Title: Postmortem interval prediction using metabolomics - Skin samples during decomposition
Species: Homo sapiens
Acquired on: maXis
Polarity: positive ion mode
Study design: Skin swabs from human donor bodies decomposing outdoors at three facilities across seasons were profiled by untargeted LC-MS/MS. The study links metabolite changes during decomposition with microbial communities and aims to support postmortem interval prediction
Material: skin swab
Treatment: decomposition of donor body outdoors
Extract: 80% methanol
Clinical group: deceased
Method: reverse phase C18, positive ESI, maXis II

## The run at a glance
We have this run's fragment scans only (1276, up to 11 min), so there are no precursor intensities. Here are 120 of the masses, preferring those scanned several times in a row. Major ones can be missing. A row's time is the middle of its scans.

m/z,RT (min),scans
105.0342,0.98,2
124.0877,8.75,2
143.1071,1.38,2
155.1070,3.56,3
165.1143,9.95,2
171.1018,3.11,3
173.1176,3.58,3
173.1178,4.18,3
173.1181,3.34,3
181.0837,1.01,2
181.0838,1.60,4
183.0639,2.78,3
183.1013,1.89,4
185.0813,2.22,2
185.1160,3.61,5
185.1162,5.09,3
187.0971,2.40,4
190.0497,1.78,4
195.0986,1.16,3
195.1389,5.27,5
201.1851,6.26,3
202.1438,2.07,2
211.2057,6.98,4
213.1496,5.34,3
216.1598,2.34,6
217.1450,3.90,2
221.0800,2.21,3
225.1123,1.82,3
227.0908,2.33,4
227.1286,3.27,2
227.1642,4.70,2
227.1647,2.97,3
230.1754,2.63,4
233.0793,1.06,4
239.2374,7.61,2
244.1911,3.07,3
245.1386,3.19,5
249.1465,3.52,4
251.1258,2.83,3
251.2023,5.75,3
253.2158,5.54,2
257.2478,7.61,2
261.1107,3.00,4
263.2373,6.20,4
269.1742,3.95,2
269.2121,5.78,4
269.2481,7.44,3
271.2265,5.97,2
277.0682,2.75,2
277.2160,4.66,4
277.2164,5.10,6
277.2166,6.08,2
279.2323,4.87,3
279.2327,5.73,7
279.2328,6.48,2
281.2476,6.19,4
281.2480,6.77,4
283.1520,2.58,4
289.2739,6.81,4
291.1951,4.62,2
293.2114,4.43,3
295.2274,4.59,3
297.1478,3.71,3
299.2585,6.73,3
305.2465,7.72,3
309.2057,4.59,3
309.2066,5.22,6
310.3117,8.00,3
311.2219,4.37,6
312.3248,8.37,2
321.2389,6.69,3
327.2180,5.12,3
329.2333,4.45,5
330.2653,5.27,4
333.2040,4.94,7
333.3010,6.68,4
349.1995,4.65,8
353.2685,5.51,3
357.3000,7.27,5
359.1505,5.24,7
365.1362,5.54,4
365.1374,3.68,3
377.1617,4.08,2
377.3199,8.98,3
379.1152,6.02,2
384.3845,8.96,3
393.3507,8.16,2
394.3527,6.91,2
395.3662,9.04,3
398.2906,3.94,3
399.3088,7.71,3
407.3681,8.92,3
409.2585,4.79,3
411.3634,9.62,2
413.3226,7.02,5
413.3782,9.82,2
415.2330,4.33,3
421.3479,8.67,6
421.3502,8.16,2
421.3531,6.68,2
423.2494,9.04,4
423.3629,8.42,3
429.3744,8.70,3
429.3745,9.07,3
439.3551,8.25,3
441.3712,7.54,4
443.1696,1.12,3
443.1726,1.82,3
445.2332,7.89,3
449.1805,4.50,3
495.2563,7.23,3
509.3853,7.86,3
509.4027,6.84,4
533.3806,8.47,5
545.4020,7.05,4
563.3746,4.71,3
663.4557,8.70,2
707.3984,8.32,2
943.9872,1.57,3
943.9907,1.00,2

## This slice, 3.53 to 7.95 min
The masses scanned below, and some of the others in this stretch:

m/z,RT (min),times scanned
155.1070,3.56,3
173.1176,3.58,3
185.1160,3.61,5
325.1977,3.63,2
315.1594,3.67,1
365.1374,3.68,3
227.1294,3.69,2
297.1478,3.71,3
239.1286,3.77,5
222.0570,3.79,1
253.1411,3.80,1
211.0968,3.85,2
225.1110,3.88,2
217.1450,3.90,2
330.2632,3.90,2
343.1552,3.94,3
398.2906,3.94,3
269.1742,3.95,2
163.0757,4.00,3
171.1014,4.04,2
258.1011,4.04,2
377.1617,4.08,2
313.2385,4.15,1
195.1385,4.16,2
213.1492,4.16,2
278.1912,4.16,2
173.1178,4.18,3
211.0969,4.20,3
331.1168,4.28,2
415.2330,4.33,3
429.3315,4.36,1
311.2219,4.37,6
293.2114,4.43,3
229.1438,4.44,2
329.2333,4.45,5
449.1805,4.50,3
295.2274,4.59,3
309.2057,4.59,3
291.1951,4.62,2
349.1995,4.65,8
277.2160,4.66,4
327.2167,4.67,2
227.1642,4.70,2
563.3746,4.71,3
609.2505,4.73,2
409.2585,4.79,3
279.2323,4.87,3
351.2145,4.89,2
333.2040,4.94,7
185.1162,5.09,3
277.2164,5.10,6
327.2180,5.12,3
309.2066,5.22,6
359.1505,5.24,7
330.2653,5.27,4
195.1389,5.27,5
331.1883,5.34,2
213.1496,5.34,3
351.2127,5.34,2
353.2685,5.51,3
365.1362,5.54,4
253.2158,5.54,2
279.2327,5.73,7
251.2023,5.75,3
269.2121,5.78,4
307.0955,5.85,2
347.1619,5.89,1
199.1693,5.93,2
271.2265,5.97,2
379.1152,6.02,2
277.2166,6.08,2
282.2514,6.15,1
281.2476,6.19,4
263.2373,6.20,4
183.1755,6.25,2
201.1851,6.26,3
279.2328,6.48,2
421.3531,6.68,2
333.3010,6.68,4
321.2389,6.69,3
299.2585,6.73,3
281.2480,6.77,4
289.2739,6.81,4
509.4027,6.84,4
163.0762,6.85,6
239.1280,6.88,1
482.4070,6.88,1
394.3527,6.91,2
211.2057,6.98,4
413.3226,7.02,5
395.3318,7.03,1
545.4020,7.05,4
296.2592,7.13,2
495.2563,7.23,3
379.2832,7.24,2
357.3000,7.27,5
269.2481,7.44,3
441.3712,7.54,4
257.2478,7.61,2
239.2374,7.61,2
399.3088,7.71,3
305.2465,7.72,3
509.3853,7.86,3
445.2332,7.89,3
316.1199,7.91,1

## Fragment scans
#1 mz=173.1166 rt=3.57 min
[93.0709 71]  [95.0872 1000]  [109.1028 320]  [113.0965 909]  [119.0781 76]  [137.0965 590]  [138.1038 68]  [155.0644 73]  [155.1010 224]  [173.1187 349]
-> Composition C9H17O3+; not identified further.
Assigned peaks:
- 93.0709 C7H9+
- 95.0872 C7H11+ (loss of C2H6O3)
- 109.1028 C8H13+ (loss of CH2O2 + H2O)
- 113.0965 C7H13O+ (loss of C2H4O2)
- 137.0965 C9H13O+ (loss of 2 H2O)
- 173.1187 precursor

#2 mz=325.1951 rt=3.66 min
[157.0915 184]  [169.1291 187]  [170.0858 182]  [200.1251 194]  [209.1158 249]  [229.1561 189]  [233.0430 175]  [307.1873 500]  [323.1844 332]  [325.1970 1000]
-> Precursor loses H2O to 307.1873. Ranked ion formulas (unconfirmed): C13H29N2O7+ 0.13.

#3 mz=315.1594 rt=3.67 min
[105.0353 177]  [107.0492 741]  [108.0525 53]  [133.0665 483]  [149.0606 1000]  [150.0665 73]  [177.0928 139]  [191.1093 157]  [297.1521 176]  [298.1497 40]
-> [M+H]+ of C19H22O4; probably Platyphyllonol, O=C(CCc1ccc(O)cc1)CC(O)CCc1ccc(O)cc1 or a near isomer. Likely class: Diarylheptanoids.
Assigned peaks:
- 105.0353 C7H5O+
- 107.0492 C7H7O+
- 133.0665 C9H9O+
- 149.0606 C9H9O2+
- 177.0928 C11H13O2+
Possible structures for C19H22O4 [M+H]+ (probability):
- Platyphyllonol, O=C(CCc1ccc(O)cc1)CC(O)CCc1ccc(O)cc1 (0.18)
- other (0.82)

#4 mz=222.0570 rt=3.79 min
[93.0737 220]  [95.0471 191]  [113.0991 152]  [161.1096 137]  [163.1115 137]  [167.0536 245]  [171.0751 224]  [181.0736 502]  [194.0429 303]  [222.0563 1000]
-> Ion formula probably C9H13NNaO2S+. Another ion of the same compound would help confirm this.

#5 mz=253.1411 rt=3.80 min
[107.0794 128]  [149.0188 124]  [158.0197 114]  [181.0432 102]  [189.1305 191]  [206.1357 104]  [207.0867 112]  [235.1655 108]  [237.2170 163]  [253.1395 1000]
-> Ion formula probably C12H22NaO4+. Another ion of the same compound would help confirm this.

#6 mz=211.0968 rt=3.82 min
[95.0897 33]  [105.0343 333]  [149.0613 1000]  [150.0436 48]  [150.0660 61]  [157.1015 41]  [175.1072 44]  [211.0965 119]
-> Likely 2-(2-Hydroxyethoxy)ethyl benzoate, O=C(OCCOCCO)c1ccccc1 (C11H14O4, [M+H]+). Likely class: Benzene and substituted derivatives. This scan alone may not settle the call.
Assigned peaks:
- 105.0343 C7H5O+ benzoyl
- 149.0613 C9H9O2+ (loss of C2H6O2)
- 211.0965 precursor
Possible structures for C11H14O4 [M+H]+ (probability):
- 2-(2-Hydroxyethoxy)ethyl benzoate, O=C(OCCOCCO)c1ccccc1 (0.77)
- other (0.23)

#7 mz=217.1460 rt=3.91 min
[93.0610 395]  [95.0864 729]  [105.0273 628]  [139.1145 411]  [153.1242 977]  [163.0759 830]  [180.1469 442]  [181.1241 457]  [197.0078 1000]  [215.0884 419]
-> Precursor loses 2 H2O to 181.1241. Low-mass fragments fit 95.0864 C7H11+.

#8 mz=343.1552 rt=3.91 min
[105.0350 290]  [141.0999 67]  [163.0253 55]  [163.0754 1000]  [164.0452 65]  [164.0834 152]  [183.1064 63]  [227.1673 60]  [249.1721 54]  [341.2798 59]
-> [M+H]+ of C20H22O5; best candidate, uncertain: Di(propylene glycol) dibenzoate, CC(COCC(C)OC(=O)c1ccccc1)OC(=O)c1ccccc1. Likely class: Benzene and substituted derivatives.
Assigned peaks:
- 105.0350 C7H5O+
- 163.0754 C10H11O2+
Possible structures for C20H22O5 [M+H]+ (probability):
- Di(propylene glycol) dibenzoate, CC(COCC(C)OC(=O)c1ccccc1)OC(=O)c1ccccc1 (0.60)
- 2-(2-benzoyloxypropoxy)propyl benzoate, CC(COC(=O)c1ccccc1)OCC(C)OC(=O)c1ccccc1 (0.08)
- 3-(3-benzoyloxypropoxy)propyl benzoate, O=C(OCCCOCCCOC(=O)c1ccccc1)c1ccccc1 (0.05)
- other (0.27)

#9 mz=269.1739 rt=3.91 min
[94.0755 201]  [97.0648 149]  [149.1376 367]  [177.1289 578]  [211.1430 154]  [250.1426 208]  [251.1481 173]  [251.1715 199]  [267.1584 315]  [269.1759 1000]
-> Ion formula probably C15H25O4+.

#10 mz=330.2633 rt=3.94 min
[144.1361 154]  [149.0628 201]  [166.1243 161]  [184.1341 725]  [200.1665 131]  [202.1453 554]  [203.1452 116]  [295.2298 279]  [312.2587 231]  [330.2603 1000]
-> Ion formula probably C18H36NO4+.
Assigned peaks:
- 166.1243 C10H16NO+
- 184.1341 C10H18NO2+
- 200.1665 C11H22NO2+
- 202.1453 C10H20NO3+
- 295.2298 C18H31O3+ (loss of H2O + NH3)
- 330.2603 precursor

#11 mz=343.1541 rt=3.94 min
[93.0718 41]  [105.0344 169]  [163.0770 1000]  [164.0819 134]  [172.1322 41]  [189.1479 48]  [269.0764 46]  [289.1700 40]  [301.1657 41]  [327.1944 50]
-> [M+H]+ of C20H22O5; best candidate, uncertain: Di(propylene glycol) dibenzoate, CC(COCC(C)OC(=O)c1ccccc1)OC(=O)c1ccccc1. This scan alone may not settle the call.
Assigned peaks:
- 105.0344 C7H5O+
- 163.0770 C10H11O2+
Possible structures for C20H22O5 [M+H]+ (probability):
- Di(propylene glycol) dibenzoate, CC(COCC(C)OC(=O)c1ccccc1)OC(=O)c1ccccc1 (0.54)
- 2-(2-benzoyloxypropoxy)propyl benzoate, CC(COC(=O)c1ccccc1)OCC(C)OC(=O)c1ccccc1 (0.07)
- 3-(3-benzoyloxypropoxy)propyl benzoate, O=C(OCCCOCCCOC(=O)c1ccccc1)c1ccccc1 (0.06)
- other (0.33)

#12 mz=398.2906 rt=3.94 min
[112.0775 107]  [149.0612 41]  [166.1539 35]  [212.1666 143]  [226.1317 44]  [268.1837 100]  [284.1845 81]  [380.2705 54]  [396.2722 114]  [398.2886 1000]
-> Low-mass fragments fit 112.0775 C6H10NO+. Ranked ion formulas (unconfirmed): C22H40NO5+ 0.36.

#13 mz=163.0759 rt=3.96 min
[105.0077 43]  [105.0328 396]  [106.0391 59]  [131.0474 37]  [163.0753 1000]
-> Ion C10H11O2+, likely [M+H]+ of C10H10O2; structure open. This scan alone may not settle the call.
Assigned peaks:
- 105.0328 C7H5O+ (loss of C3H6O)
- 163.0753 precursor
Possible structures for C10H10O2 [M+H]+ (probability):
- Allyl benzoate, C=CCOC(=O)c1ccccc1 (0.31)
- Benzoylacetone, CC(=O)CC(=O)c1ccccc1 (0.09)
- 1-(7-methoxycyclohepta-1,3,4,6-tetraen-1-yl)ethanone, COC1=CC=C=CC=C1C(C)=O (0.08)
- other (0.52)

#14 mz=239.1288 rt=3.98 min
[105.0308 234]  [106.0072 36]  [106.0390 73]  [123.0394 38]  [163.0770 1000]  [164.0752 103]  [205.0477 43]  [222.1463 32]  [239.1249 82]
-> Ion C13H19O4+, likely [M+H]+ of C13H18O4; structure open. This scan alone may not settle the call.
Assigned peaks:
- 163.0770 C10H11O2+ (loss of C3H8O2)
Possible structures for C13H18O4 [M+H]+ (probability):
- 1-(2-hydroxypropoxy)propan-2-yl benzoate, CC(O)COCC(C)OC(=O)c1ccccc1 (0.17)
- 1-(1-hydroxypropan-2-yloxy)propan-2-yl benzoate, CC(CO)OCC(C)OC(=O)c1ccccc1 (0.08)
- 2-(2-hydroxypropoxy)propyl benzoate, CC(O)COC(C)COC(=O)c1ccccc1 (0.08)
- 3-(3-hydroxypropoxy)propyl benzoate, O=C(OCCCOCCCO)c1ccccc1 (0.05)
- 2-(1-hydroxypropan-2-yloxy)propyl benzoate, CC(CO)OC(C)COC(=O)c1ccccc1 (0.04)
- other (0.58)

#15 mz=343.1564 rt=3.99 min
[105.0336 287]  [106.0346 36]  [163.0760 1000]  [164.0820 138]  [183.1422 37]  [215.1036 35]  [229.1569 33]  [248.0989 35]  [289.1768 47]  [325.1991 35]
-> [M+H]+ of C20H22O5; best candidate, uncertain: Di(propylene glycol) dibenzoate, CC(COCC(C)OC(=O)c1ccccc1)OC(=O)c1ccccc1. This scan alone may not settle the call.
Assigned peaks:
- 105.0336 C7H5O+
- 163.0760 C10H11O2+
Possible structures for C20H22O5 [M+H]+ (probability):
- Di(propylene glycol) dibenzoate, CC(COCC(C)OC(=O)c1ccccc1)OC(=O)c1ccccc1 (0.53)
- 2-(2-benzoyloxypropoxy)propyl benzoate, CC(COC(=O)c1ccccc1)OCC(C)OC(=O)c1ccccc1 (0.06)
- 3-(3-benzoyloxypropoxy)propyl benzoate, O=C(OCCCOCCCOC(=O)c1ccccc1)c1ccccc1 (0.05)
- other (0.36)

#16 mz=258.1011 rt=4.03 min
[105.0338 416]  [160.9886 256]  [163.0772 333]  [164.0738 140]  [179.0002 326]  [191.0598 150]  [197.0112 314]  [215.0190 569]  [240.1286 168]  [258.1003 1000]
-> Probably not a sample metabolite as such: calcium adduct ion, CaC10H20NO4+.

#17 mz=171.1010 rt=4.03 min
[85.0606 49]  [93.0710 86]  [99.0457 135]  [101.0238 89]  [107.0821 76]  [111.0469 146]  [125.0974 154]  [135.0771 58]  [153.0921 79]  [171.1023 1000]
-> Composition C9H15O3+; not identified further. This scan alone may not settle the call.

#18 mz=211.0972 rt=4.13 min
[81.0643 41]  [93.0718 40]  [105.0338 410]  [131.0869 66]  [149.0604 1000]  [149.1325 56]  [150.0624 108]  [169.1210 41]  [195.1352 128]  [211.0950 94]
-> Likely 2-(2-Hydroxyethoxy)ethyl benzoate, O=C(OCCOCCO)c1ccccc1 (C11H14O4, [M+H]+). This scan alone may not settle the call.
Assigned peaks:
- 105.0338 C7H5O+ benzoyl
- 131.0869 C10H11+ (loss of CH4O4)
- 149.0604 C9H9O2+ (loss of C2H6O2)
- 211.0950 precursor
Possible structures for C11H14O4 [M+H]+ (probability):
- 2-(2-Hydroxyethoxy)ethyl benzoate, O=C(OCCOCCO)c1ccccc1 (0.76)
- other (0.24)

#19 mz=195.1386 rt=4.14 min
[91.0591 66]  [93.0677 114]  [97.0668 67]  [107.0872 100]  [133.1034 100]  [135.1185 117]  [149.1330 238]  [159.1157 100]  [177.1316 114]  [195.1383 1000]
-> Composition C12H19O2+; not identified further. This scan alone may not settle the call.

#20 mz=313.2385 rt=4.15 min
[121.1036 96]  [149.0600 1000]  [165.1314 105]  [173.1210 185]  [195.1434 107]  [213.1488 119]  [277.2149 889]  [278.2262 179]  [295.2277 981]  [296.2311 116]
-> Composition C18H33O4+; not identified further.
Assigned peaks:
- 149.0600 C9H9O2+
- 213.1488 C12H21O3+
- 277.2149 C18H29O2+ (loss of 2 H2O)
- 295.2277 C18H31O3+ (loss of H2O)

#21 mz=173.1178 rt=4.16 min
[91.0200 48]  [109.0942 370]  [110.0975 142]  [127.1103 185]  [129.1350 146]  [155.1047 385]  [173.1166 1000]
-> Composition C9H17O3+; not identified further. This scan alone may not settle the call.

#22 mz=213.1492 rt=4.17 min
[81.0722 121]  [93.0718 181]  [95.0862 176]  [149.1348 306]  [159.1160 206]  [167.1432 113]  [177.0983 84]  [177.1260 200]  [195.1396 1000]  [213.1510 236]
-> Ion C12H21O3+, likely [M+H]+ of C12H20O3; structure open.
Assigned peaks:
- 95.0862 C7H11+
- 159.1160 C12H15+ (loss of 3 H2O)
- 167.1432 C11H19O+ (loss of CH2O2)
- 177.1260 C12H17O+ (loss of 2 H2O)
- 195.1396 C12H19O2+ (loss of H2O)
- 213.1510 precursor
Possible structures (probability):
- Dodecanedioic acid, O=C(O)CCCCCCCCCCC(=O)O as [M+H-H2O]+ (0.17)
- oxacyclotridecane-2,9-dione, O=C1CCCCCCC(=O)OCCCC1 as [M+H]+ (0.05)
- other (0.78)

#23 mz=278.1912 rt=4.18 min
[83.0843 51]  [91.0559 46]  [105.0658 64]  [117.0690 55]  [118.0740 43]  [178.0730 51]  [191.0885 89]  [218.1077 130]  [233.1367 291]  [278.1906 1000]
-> Ion formula probably C20H24N+.

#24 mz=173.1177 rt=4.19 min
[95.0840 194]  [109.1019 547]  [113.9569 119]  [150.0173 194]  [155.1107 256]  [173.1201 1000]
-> Precursor loses CH2O2 + H2O to 109.1019. Low-mass fragments fit 109.1019 C8H13+.

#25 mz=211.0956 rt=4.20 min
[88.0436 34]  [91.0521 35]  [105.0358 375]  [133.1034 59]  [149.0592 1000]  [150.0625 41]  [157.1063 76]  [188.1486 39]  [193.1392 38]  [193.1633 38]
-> Likely 2-(2-Hydroxyethoxy)ethyl benzoate, O=C(OCCOCCO)c1ccccc1 (C11H14O4, [M+H]+). This scan alone may not settle the call.
Assigned peaks:
- 149.0592 C9H9O2+ (loss of C2H6O2)
Possible structures for C11H14O4 [M+H]+ (probability):
- 2-(2-Hydroxyethoxy)ethyl benzoate, O=C(OCCOCCO)c1ccccc1 (0.76)
- other (0.24)

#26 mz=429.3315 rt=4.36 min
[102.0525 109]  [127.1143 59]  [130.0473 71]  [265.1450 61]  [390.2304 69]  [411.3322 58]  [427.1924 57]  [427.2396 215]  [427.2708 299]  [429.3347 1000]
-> Ion formula probably C23H45N2O5+. This scan alone may not settle the call.

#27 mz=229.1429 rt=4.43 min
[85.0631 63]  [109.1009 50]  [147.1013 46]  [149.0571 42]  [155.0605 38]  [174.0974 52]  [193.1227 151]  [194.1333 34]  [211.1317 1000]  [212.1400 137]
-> Ion formula probably C12H21O4+.
Assigned peaks:
- 85.0631 C5H9O+
- 109.1009 C8H13+
- 147.1013 C7H15O3+ (loss of C5H6O)
- 193.1227 C12H17O2+ (loss of 2 H2O)
- 211.1317 C12H19O3+ (loss of H2O)

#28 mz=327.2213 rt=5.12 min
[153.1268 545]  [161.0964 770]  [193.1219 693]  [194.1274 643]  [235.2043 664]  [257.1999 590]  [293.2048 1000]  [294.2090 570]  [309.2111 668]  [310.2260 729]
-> Precursor loses H2O to 309.2111.

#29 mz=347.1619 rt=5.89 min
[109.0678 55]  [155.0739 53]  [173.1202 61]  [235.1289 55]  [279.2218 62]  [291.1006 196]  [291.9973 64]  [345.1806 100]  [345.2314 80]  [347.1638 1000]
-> Ion formula probably C14H29NaO6P+. Another ion of the same compound would help confirm this.

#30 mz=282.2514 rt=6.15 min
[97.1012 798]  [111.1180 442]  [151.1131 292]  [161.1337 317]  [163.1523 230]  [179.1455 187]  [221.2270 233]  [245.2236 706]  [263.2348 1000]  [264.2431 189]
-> Ion C18H33O2+, likely [M+H]+ of C18H32O2; structure open. What was isolated is the M+1 isotope of that ion.

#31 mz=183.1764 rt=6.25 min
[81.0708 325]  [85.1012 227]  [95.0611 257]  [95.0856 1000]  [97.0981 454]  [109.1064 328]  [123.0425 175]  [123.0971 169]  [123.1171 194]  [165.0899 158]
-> Low-mass fragments fit 85.1012 C6H13+, 81.0708 C6H9+.

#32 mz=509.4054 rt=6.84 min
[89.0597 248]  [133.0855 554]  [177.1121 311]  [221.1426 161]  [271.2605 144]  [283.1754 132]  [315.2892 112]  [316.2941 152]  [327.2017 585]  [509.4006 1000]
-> Ion C27H57O8+, likely [M+H]+ of C27H56O8; structure open.
Assigned peaks:
- 271.2605 C17H35O2+
- 283.1754 C12H27O7+
- 315.2892 C19H39O3+
- 327.2017 C14H31O8+
- 509.4006 precursor
Possible structures for C27H56O8 [M+H]+ (probability):
- CCCCCCCCCCCCCOCCOCCOCCOCCOCCOCCOCCO (0.26)
- CC(C)CCCCCCCCCCOCCOCCOCCOCCOCCOCCOCCO (0.11)
- other (0.63)

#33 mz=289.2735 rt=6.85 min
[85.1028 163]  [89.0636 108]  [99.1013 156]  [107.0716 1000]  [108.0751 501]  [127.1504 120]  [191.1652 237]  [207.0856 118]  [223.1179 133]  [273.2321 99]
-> Ion C17H37O3+, likely [M+H]+ of C17H36O3; structure open. This scan alone may not settle the call.
Assigned peaks:
- 85.1028 C6H13+
- 107.0716 C4H11O3+
- 191.1652 C10H23O3+ (loss of C7H14)
Possible structures for C17H36O3 [M+H]+ (probability):
- 2-(2-tridecoxyethoxy)ethanol, CCCCCCCCCCCCCOCCOCCO (0.10)
- other (0.90)

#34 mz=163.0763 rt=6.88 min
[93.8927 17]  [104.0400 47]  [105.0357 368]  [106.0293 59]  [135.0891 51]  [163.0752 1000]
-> Ion formula probably C10H11O2+. This scan alone may not settle the call.

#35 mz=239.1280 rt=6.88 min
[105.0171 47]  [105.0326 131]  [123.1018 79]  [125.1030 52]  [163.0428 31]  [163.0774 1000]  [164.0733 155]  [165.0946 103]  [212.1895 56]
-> Composition C13H19O4+; not identified further. This scan alone may not settle the call. Much of the strong signal is not assigned to this ion.

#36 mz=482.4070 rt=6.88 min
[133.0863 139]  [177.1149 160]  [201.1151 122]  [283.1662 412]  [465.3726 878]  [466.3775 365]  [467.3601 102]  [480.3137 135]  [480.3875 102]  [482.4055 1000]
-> Ion formula probably C25H56NO7+. This scan alone may not settle the call.

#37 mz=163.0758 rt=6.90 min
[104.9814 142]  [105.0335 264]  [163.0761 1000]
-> Ion C10H11O2+, likely [M+H]+ of C10H10O2; structure open.
Assigned peaks:
- 105.0335 C7H5O+ (loss of C3H6O)
- 163.0761 precursor
Possible structures for C10H10O2 [M+H]+ (probability):
- Benzoylacetone, CC(=O)CC(=O)c1ccccc1 (0.07)
- Allyl benzoate, C=CCOC(=O)c1ccccc1 (0.07)
- 1-(7-methoxycyclohepta-1,3,4,6-tetraen-1-yl)ethanone, COC1=CC=C=CC=C1C(C)=O (0.05)
- [6-(2-methoxyethenyl)cyclohexa-2,4-dien-1-ylidene]methanone, COC=CC1C=CC=CC1=C=O (0.04)
- other (0.77)

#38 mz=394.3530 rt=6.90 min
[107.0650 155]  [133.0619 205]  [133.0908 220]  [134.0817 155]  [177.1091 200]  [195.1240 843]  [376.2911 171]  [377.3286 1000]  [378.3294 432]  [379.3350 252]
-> Composition C21H48NO5+; not identified further. This scan alone may not settle the call.

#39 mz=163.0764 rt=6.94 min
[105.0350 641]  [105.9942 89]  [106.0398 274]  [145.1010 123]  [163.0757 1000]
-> Ion formula probably C10H11O2+.
Assigned peaks:
- 105.0350 C7H5O+ (loss of C3H6O)
- 163.0757 precursor
Possible structures for C10H10O2 [M+H]+ (probability):
- Benzoylacetone, CC(=O)CC(=O)c1ccccc1 (0.38)
- other (0.62)

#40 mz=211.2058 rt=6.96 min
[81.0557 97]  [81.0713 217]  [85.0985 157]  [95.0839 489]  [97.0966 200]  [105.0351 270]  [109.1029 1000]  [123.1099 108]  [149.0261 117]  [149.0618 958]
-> Composition C14H27O+; not identified further. This scan alone may not settle the call.

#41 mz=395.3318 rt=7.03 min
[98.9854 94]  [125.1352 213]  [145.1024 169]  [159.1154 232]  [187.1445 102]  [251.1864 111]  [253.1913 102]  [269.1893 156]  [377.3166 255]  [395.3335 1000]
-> Ion formula probably C28H43O+.

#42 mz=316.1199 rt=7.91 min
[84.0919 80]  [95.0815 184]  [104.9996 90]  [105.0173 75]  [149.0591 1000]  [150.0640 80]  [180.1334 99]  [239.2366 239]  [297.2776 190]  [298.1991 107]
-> Ion formula probably C17H18NO5+. This spectrum alone may not be enough to confirm it.
Assigned peaks:
- 105.0173 C3H5O4+
- 149.0591 C9H9O2+

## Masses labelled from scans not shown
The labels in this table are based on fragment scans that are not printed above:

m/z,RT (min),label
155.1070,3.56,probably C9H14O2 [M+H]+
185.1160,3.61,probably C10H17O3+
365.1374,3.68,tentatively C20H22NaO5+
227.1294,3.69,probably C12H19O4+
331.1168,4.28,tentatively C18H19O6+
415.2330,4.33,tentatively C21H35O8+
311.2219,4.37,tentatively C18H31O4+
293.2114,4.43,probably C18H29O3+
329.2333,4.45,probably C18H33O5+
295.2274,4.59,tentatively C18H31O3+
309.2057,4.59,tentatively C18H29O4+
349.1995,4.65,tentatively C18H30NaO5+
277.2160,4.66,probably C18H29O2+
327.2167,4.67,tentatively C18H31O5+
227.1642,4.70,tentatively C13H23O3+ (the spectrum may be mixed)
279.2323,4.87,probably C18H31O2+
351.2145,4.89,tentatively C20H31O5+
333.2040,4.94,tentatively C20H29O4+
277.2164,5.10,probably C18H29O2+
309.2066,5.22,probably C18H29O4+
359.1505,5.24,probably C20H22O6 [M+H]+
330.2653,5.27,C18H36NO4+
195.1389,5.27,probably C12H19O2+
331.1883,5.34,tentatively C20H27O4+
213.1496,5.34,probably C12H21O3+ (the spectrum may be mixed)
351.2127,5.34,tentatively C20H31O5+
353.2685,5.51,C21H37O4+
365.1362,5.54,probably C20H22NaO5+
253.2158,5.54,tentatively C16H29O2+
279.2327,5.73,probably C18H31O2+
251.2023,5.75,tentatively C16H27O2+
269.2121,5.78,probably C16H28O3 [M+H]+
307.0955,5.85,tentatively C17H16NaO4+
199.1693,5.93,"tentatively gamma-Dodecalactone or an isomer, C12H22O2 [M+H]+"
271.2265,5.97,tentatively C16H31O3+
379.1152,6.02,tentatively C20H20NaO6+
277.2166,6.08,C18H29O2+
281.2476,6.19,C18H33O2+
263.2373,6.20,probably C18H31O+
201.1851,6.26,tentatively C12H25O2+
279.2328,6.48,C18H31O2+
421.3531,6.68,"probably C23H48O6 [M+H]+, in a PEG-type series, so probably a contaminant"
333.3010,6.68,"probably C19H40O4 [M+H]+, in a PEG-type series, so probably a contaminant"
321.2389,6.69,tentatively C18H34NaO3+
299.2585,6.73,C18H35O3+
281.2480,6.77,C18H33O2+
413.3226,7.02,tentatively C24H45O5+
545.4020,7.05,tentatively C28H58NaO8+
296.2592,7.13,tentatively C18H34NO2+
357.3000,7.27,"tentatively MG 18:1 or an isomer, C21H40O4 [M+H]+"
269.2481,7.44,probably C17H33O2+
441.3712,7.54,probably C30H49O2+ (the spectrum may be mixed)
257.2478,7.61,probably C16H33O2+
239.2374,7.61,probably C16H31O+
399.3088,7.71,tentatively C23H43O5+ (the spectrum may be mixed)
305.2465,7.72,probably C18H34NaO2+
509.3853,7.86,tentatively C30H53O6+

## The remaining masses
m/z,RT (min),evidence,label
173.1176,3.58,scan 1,C9H17O3+
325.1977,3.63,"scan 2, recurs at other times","unassigned (perhaps background, or a peak's tail)"
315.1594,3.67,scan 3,"likely Platyphyllonol or an isomer, C19H22O4 [M+H]+"
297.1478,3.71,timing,probably [M+H-H2O]+ of the molecule that gives 315.1594 (likely Platyphyllonol or an isomer)
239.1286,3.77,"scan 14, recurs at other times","probably C13H18O4 [M+H]+ (perhaps background, or a peak's tail)"
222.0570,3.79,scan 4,tentatively C9H13NNaO2S+
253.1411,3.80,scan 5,tentatively C12H22NaO4+
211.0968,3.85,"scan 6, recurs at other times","likely 2-(2-Hydroxyethoxy)ethyl benzoate, C11H14O4 [M+H]+, usually a lab contaminant (perhaps background, or a peak's tail)"
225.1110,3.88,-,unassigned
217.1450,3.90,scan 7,unassigned
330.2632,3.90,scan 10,tentatively C18H36NO4+
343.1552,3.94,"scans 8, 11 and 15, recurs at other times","tentatively Di(propylene glycol) dibenzoate, C20H22O5 [M+H]+, usually a lab contaminant (perhaps background, or a peak's tail)"
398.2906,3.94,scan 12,unassigned
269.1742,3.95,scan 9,tentatively C15H25O4+
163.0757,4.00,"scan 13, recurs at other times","probably C10H10O2 [M+H]+ (perhaps background, or a peak's tail)"
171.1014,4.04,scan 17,probably C9H15O3+
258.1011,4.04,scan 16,probably a calcium adduct ion
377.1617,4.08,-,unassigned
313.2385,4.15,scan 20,C18H33O4+
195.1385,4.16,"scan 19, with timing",probably [M+H-H2O]+ of the molecule that gives 213.1492 (C12H20O3)
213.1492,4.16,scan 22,probably C12H20O3 [M+H]+
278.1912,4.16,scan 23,tentatively C20H24N+
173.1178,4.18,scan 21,probably C9H17O3+
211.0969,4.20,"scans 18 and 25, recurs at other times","likely 2-(2-Hydroxyethoxy)ethyl benzoate, C11H14O4 [M+H]+, usually a lab contaminant (perhaps background, or a peak's tail)"
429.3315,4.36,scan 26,tentatively C23H45N2O5+
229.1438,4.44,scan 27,tentatively C12H21O4+
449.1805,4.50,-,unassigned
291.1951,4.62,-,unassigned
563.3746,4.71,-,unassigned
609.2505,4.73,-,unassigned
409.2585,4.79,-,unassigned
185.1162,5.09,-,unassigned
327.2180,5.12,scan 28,unassigned
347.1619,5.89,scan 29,tentatively C14H29NaO6P+
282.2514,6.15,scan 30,perhaps an isotope peak of C18H33O2+
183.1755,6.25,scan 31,unassigned
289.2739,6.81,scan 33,"probably C17H36O3 [M+H]+, in a PEG-type series, so probably a contaminant"
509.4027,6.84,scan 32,"probably C27H56O8 [M+H]+, in a PEG-type series, so probably a contaminant"
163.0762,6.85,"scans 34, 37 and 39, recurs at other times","probably C10H10O2 [M+H]+ (perhaps background, or a peak's tail)"
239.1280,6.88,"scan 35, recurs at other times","probably C13H19O4+ (the spectrum may be mixed) (perhaps background, or a peak's tail)"
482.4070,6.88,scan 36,tentatively C25H56NO7+
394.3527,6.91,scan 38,probably C21H48NO5+
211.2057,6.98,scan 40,probably C14H27O+
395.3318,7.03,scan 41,tentatively C28H43O+
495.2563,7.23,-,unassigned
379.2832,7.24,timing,probably [M+Na]+ of the molecule that gives 357.3000 (tentatively MG 18:1 or an isomer)
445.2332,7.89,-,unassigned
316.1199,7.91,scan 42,tentatively C17H18NO5+

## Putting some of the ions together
- At 3.67 min, 2 masses probably come from one molecule, likely Platyphyllonol or an isomer (C19H22O4): 315.1594 [M+H]+ and 297.1478 [M+H-H2O]+.
- At 4.16 min, 2 masses probably come from one molecule, C12H20O3: 213.1492 [M+H]+ and 195.1385 [M+H-H2O]+.
- At 7.27 min, 2 masses probably come from one molecule, tentatively MG 18:1 or an isomer (C21H40O4): 357.3000 [M+H]+ and 379.2832 [M+Na]+.